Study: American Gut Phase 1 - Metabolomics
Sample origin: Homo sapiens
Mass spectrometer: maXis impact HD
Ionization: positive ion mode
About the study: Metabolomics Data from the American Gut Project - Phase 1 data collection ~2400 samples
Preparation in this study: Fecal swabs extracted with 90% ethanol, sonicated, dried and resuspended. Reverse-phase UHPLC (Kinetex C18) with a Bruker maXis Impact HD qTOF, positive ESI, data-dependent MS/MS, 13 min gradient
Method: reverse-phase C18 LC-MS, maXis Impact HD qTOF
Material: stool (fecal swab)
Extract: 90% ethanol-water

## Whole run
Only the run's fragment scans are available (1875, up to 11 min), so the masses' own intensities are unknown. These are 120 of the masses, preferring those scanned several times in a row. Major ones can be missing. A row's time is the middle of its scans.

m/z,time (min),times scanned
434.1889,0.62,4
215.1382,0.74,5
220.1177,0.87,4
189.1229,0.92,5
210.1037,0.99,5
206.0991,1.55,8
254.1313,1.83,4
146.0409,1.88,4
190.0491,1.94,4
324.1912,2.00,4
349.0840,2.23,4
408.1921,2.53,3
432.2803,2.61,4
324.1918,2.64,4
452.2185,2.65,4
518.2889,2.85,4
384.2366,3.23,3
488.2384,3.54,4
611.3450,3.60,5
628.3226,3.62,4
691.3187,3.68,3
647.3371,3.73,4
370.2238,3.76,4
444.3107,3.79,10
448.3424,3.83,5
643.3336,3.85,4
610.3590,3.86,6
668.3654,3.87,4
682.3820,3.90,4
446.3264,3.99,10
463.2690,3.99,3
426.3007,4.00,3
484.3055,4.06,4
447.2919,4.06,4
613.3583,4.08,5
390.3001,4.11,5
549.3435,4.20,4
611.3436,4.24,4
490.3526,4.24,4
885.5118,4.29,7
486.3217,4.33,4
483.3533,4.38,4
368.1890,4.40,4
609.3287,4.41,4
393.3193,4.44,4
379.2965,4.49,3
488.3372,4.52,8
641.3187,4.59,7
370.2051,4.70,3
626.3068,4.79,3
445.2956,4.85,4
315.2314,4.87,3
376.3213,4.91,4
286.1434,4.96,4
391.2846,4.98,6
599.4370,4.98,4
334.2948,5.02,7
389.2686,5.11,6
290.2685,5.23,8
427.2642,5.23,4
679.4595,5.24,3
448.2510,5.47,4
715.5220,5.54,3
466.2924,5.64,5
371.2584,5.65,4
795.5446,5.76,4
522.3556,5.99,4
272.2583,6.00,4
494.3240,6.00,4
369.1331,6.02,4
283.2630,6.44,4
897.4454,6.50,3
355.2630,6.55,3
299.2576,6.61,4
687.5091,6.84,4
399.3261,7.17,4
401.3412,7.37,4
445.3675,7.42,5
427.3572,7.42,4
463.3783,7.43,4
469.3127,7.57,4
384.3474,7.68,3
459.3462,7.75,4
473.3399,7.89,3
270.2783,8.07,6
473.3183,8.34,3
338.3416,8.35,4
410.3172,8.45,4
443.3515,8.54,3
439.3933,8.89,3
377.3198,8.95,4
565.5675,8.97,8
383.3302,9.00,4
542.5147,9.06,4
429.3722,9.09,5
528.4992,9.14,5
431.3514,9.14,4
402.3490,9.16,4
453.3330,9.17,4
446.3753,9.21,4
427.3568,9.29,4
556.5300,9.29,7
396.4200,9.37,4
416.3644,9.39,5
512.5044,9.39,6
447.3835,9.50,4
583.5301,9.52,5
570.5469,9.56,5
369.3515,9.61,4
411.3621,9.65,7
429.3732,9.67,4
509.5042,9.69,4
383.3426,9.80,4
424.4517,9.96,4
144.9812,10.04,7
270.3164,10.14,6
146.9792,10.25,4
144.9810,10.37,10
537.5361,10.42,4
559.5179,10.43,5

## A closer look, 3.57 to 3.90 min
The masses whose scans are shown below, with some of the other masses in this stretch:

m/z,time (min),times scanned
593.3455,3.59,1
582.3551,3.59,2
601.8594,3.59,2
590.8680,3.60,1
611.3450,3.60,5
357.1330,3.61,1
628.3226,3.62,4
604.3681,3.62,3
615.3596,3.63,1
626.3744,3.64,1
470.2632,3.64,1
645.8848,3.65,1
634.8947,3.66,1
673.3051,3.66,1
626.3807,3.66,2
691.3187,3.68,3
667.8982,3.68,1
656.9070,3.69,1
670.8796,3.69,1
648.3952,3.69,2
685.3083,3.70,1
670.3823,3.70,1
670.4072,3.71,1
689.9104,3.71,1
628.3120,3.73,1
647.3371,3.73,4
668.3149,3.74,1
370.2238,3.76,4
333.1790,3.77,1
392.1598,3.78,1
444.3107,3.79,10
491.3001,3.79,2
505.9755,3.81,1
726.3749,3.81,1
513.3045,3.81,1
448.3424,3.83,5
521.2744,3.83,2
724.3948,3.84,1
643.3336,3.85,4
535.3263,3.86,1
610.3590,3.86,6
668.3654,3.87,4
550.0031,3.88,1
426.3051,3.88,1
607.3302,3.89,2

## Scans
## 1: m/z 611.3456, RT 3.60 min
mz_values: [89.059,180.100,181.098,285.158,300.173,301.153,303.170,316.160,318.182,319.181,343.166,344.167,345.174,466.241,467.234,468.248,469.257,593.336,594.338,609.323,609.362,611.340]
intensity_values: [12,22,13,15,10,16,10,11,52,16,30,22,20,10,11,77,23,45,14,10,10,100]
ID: C33H47N4O7+; most likely C33H46N4O7 as [M+H]+. No structure assigned. Estimated probability 0.83. Class: Tetrapyrroles and derivatives. This scan alone may not settle the call.
Possible structures for C33H46N4O7 [M+H]+ (probability): CCC1C(C=C2NC(Cc3[nH]c(CC4NC(=O)C(C(C)O)=C4C)c(C)c3CCC(=O)O)=C(CCC(=O)O)C2C)NC(=O)C1C (0.06); CC=C1C(O)NC(Cc2[nH]c(C=c3[nH]c(=C(O)C4NC(=O)C(C)C4CC)c(C)c3CCC(=O)O)c(CCC(=O)O)c2C)C1C (0.04); not listed (0.90)
Assigned peaks: m/z 180.100 C10H14NO2+; m/z 285.158 C17H21N2O2+; m/z 300.173 C22H22N+; m/z 301.153 C17H21N2O3+; m/z 303.170 C17H23N2O3+; m/z 316.160 C14H24N2O6+•; m/z 343.166 C22H21N3O+•; m/z 344.167 C14H24N4O6+•; m/z 345.174 C14H25N4O6+; m/z 466.241 C22H34N4O7+•; m/z 468.248 C26H34N3O5+; m/z 469.257 C28H37O6+; m/z 611.340 C33H47N4O7+ precursor

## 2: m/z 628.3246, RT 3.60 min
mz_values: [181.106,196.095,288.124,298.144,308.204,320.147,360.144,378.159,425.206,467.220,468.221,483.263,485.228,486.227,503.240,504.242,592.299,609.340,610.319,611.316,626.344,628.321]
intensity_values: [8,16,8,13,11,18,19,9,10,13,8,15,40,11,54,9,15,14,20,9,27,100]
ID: Neutral losses: 2 H2O to 592.299. No formula scored well. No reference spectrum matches.

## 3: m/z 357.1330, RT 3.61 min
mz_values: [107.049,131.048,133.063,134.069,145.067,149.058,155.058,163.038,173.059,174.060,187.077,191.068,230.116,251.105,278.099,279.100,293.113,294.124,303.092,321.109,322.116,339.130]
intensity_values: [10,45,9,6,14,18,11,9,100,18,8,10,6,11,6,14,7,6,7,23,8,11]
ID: C20H21O6+; most likely C20H20O6 as [M+H]+. No structure assigned. Estimated probability 0.74.
Assigned peaks: m/z 107.049 C7H7O+; m/z 131.048 C9H7O+; m/z 149.058 C9H9O2+; m/z 163.038 C9H7O3+; m/z 173.059 C11H9O2+; m/z 251.105 C17H15O2+; m/z 279.100 C18H15O3+ (C2H6O3 lost); m/z 321.109 C20H17O4+ (2 H2O lost)

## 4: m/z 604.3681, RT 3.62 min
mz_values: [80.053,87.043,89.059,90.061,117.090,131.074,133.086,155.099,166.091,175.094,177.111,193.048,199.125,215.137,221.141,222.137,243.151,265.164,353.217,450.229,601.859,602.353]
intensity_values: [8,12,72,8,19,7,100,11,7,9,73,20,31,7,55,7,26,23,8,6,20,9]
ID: Best ion formula, uncertain: C30H54NO11+. This scan alone may not settle the call. Estimated probability 0.85.
Assigned peaks: m/z 87.043 C4H7O2+; m/z 89.059 C4H9O2+; m/z 117.090 C6H13O2+; m/z 133.086 C6H13O3+; m/z 177.111 C8H17O4+; m/z 193.048 C10H9O4+; m/z 221.141 C13H19NO2+•; m/z 265.164 C12H25O6+

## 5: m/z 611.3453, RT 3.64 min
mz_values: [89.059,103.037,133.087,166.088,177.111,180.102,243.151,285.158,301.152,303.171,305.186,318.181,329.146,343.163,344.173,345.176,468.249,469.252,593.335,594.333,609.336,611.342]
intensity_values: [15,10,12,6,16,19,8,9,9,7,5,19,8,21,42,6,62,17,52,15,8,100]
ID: C33H47N4O7+; most likely C33H46N4O7 as [M+H]+. No structure assigned. Estimated probability 0.92. Class: Tetrapyrroles and derivatives.
Possible structures for C33H46N4O7 [M+H]+ (probability): CCC1C(C=C2NC(Cc3[nH]c(CC4NC(=O)C(C(C)O)=C4C)c(C)c3CCC(=O)O)=C(CCC(=O)O)C2C)NC(=O)C1C (0.06); CC=C1C(O)NC(Cc2[nH]c(C=c3[nH]c(=C(O)C4NC(=O)C(C)C4CC)c(C)c3CCC(=O)O)c(CCC(=O)O)c2C)C1C (0.06); not listed (0.88)
Assigned peaks: m/z 180.102 C10H14NO2+; m/z 285.158 C17H21N2O2+; m/z 301.152 C17H21N2O3+; m/z 303.171 C20H21N3+•; m/z 305.186 C17H25N2O3+; m/z 329.146 C15H23NO7+•; m/z 343.163 C19H23N2O4+; m/z 344.173 C22H22N3O+; m/z 611.342 C33H47N4O7+ precursor

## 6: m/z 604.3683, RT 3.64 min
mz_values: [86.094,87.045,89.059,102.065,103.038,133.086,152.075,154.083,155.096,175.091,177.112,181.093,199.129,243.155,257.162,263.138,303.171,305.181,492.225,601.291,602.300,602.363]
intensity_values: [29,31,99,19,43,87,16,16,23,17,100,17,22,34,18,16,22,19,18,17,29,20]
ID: Best ion formula, uncertain: C30H54NO11+. This scan alone may not settle the call. Estimated probability 0.85.
Assigned peaks: m/z 89.059 C4H9O2+; m/z 103.038 C4H7O3+; m/z 133.086 C6H13O3+; m/z 177.112 C8H17O4+

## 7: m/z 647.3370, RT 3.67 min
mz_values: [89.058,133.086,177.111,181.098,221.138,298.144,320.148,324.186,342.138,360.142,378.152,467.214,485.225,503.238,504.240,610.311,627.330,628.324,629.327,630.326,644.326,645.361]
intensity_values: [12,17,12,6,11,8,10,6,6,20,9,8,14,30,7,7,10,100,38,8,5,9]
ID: Neutral losses: HF to 627.330. Low-mass fragments fit 133.086 C6H13O3+. Possible markers: 133.086 (polyethylene glycol unit). No formula scored well. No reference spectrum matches.

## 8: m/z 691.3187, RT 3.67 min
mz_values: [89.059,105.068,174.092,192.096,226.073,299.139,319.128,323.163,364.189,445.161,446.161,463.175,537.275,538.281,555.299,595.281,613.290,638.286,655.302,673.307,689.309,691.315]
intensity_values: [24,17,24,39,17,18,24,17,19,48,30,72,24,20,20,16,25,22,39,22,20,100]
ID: Neutral losses: H2O to 673.307. Low-mass fragments fit 89.059 C4H9O2+. Possible markers: 89.059 (polyethylene glycol unit). No formula scored well. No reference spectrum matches.

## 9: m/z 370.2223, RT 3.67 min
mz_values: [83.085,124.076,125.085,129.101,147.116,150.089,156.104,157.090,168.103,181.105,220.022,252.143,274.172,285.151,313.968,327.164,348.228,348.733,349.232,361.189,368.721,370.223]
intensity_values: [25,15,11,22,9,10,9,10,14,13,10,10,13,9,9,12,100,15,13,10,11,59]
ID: Low-mass fragments fit 147.116 C11H15+, 83.085 C6H11+. No formula scored well. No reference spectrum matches.

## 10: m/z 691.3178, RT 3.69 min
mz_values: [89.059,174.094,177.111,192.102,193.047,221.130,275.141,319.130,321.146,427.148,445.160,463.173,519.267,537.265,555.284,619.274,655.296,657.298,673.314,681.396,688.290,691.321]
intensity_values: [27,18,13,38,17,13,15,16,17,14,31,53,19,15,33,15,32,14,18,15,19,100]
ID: Neutral losses: 2 H2O to 655.296. Low-mass fragments fit 89.059 C4H9O2+. Possible markers: 89.059 (polyethylene glycol unit). No formula scored well. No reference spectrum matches.

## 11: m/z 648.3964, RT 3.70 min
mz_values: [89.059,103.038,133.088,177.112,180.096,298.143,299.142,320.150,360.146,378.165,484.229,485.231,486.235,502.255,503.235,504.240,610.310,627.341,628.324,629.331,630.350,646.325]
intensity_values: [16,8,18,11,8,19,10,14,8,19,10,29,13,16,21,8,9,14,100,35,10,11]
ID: Best ion formula, uncertain: C32H58NO12+. This scan alone may not settle the call. Some main peaks are unassigned, so the spectrum may be mixed.

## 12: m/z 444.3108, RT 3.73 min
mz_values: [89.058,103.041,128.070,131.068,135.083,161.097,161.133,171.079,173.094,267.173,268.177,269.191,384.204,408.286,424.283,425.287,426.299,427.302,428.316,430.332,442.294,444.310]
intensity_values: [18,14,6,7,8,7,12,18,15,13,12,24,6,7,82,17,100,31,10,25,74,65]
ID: Best ion formula, uncertain: C27H42NO4+.

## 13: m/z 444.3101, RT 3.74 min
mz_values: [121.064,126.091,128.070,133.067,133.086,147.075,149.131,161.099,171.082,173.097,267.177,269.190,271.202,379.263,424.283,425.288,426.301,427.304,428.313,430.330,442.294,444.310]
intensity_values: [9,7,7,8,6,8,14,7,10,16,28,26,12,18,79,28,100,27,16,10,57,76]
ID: Best ion formula, uncertain: C27H42NO4+.

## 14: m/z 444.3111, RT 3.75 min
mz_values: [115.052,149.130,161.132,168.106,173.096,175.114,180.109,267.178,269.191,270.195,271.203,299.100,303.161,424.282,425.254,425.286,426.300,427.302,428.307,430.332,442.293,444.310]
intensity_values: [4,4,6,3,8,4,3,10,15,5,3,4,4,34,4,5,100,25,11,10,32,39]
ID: C27H42NO4+; most likely C27H41NO4 as [M+H]+. No structure assigned.

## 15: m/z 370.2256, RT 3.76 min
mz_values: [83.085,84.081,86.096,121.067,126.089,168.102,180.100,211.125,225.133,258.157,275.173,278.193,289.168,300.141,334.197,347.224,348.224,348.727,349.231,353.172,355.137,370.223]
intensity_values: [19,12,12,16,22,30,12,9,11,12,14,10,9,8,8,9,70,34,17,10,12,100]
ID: Low-mass fragments fit 86.096 C5H12N+, 84.081 C5H10N+, 83.085 C6H11+. Possible markers: 86.096 (leucine or isoleucine immonium), 84.081 (lysine or pipecolate immonium). No formula scored well. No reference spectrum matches.

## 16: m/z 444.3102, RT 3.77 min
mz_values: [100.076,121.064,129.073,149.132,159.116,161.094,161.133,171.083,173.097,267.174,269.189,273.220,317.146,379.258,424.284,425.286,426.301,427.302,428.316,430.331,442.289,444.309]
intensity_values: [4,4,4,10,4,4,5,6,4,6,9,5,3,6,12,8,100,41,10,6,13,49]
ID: Ion formula C27H42NO4+; adduct and structure open.

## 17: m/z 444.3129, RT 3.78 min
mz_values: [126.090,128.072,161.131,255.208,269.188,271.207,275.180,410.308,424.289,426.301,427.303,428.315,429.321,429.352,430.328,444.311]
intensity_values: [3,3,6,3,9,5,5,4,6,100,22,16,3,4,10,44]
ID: Best ion formula, uncertain: C27H42NO4+. This scan alone may not settle the call.

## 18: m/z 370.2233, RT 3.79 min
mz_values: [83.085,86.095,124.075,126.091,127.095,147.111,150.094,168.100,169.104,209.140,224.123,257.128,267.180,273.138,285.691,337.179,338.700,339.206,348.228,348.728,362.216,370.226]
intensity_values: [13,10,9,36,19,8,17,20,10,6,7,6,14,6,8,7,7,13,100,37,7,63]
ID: Low-mass fragments fit 126.091 C7H12NO+, 86.095 C5H12N+, 83.085 C6H11+. No formula scored well. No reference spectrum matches.

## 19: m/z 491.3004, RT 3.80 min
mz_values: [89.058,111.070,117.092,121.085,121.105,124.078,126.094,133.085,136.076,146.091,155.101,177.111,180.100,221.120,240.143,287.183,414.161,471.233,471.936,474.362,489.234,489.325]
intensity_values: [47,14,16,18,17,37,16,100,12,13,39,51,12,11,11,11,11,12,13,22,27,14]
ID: Best ion formula, uncertain: C28H43O7+. Some main peaks are unassigned, so the spectrum may be mixed.

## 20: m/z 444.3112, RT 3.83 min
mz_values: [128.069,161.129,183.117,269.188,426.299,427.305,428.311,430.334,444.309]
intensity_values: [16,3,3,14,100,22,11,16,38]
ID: C27H42NO4+; most likely C27H41NO4 as [M+H]+. No structure assigned. This scan alone may not settle the call. Estimated probability 0.87.
Assigned peaks: m/z 269.188 C19H25O+; m/z 426.299 C27H40NO3+ (H2O lost); m/z 444.309 C27H42NO4+ precursor

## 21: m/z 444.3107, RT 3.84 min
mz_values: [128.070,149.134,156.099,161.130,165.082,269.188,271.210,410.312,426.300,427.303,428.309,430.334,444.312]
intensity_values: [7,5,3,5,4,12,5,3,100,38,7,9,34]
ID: C27H42NO4+; most likely C27H41NO4 as [M+H]+. No structure assigned. Estimated probability 0.89.
Assigned peaks: m/z 128.070 C6H10NO2+; m/z 269.188 C19H25O+; m/z 426.300 C27H40NO3+ (H2O lost); m/z 444.312 C27H42NO4+ precursor

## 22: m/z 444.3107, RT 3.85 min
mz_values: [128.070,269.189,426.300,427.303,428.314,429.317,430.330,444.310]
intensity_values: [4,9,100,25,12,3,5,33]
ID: Ion formula C27H42NO4+; adduct and structure open.

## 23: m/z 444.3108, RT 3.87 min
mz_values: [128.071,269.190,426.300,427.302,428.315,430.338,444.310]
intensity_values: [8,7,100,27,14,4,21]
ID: C27H42NO4+; most likely C27H41NO4 as [M+H]+. No structure assigned. Estimated probability 0.92.
Assigned peaks: m/z 426.300 C27H40NO3+ (H2O lost); m/z 444.310 C27H42NO4+ precursor

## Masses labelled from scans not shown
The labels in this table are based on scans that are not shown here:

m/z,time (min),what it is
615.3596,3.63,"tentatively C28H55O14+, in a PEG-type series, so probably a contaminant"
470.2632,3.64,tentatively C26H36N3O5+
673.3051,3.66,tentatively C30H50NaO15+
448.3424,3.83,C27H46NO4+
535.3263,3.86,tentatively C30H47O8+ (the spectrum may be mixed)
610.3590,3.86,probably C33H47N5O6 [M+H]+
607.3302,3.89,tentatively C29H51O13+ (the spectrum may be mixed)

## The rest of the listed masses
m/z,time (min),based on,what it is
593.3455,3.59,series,"probably an ethoxylated polymer, in a series 44.026 Da apart in neutral mass"
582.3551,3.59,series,"probably an ethoxylated polymer, in a series 44.026 Da apart in neutral mass"
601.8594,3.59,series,"probably an ethoxylated polymer, in a series 44.026 Da apart in neutral mass"
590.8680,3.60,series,"probably an ethoxylated polymer, in a series 44.026 Da apart in neutral mass"
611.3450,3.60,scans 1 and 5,probably C33H46N4O7 [M+H]+
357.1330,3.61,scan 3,probably C20H20O6 [M+H]+
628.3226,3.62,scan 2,no label
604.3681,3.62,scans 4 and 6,"tentatively C30H54NO11+, in a PEG-type series, so probably a contaminant"
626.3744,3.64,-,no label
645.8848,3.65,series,"probably an ethoxylated polymer, in a series 44.026 Da apart in neutral mass"
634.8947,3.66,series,"probably an ethoxylated polymer, in a series 44.026 Da apart in neutral mass"
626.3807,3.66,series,"probably an ethoxylated polymer, in a series 44.026 Da apart in neutral mass"
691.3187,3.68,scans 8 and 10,no label
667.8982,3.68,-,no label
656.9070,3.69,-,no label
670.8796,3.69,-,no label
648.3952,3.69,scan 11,"tentatively C32H58NO12+ (the spectrum may be mixed), in a PEG-type series, so probably a contaminant"
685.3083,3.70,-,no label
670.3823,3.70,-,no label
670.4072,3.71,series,"probably an ethoxylated polymer, in a series 44.026 Da apart in neutral mass"
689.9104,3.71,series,"probably an ethoxylated polymer, in a series 44.026 Da apart in neutral mass"
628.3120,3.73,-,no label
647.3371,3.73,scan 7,no label
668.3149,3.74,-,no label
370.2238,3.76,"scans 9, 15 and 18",no label
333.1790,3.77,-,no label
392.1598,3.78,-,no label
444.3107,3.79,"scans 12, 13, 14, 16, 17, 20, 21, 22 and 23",probably C27H41NO4 [M+H]+
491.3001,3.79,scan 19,tentatively C28H43O7+ (the spectrum may be mixed)
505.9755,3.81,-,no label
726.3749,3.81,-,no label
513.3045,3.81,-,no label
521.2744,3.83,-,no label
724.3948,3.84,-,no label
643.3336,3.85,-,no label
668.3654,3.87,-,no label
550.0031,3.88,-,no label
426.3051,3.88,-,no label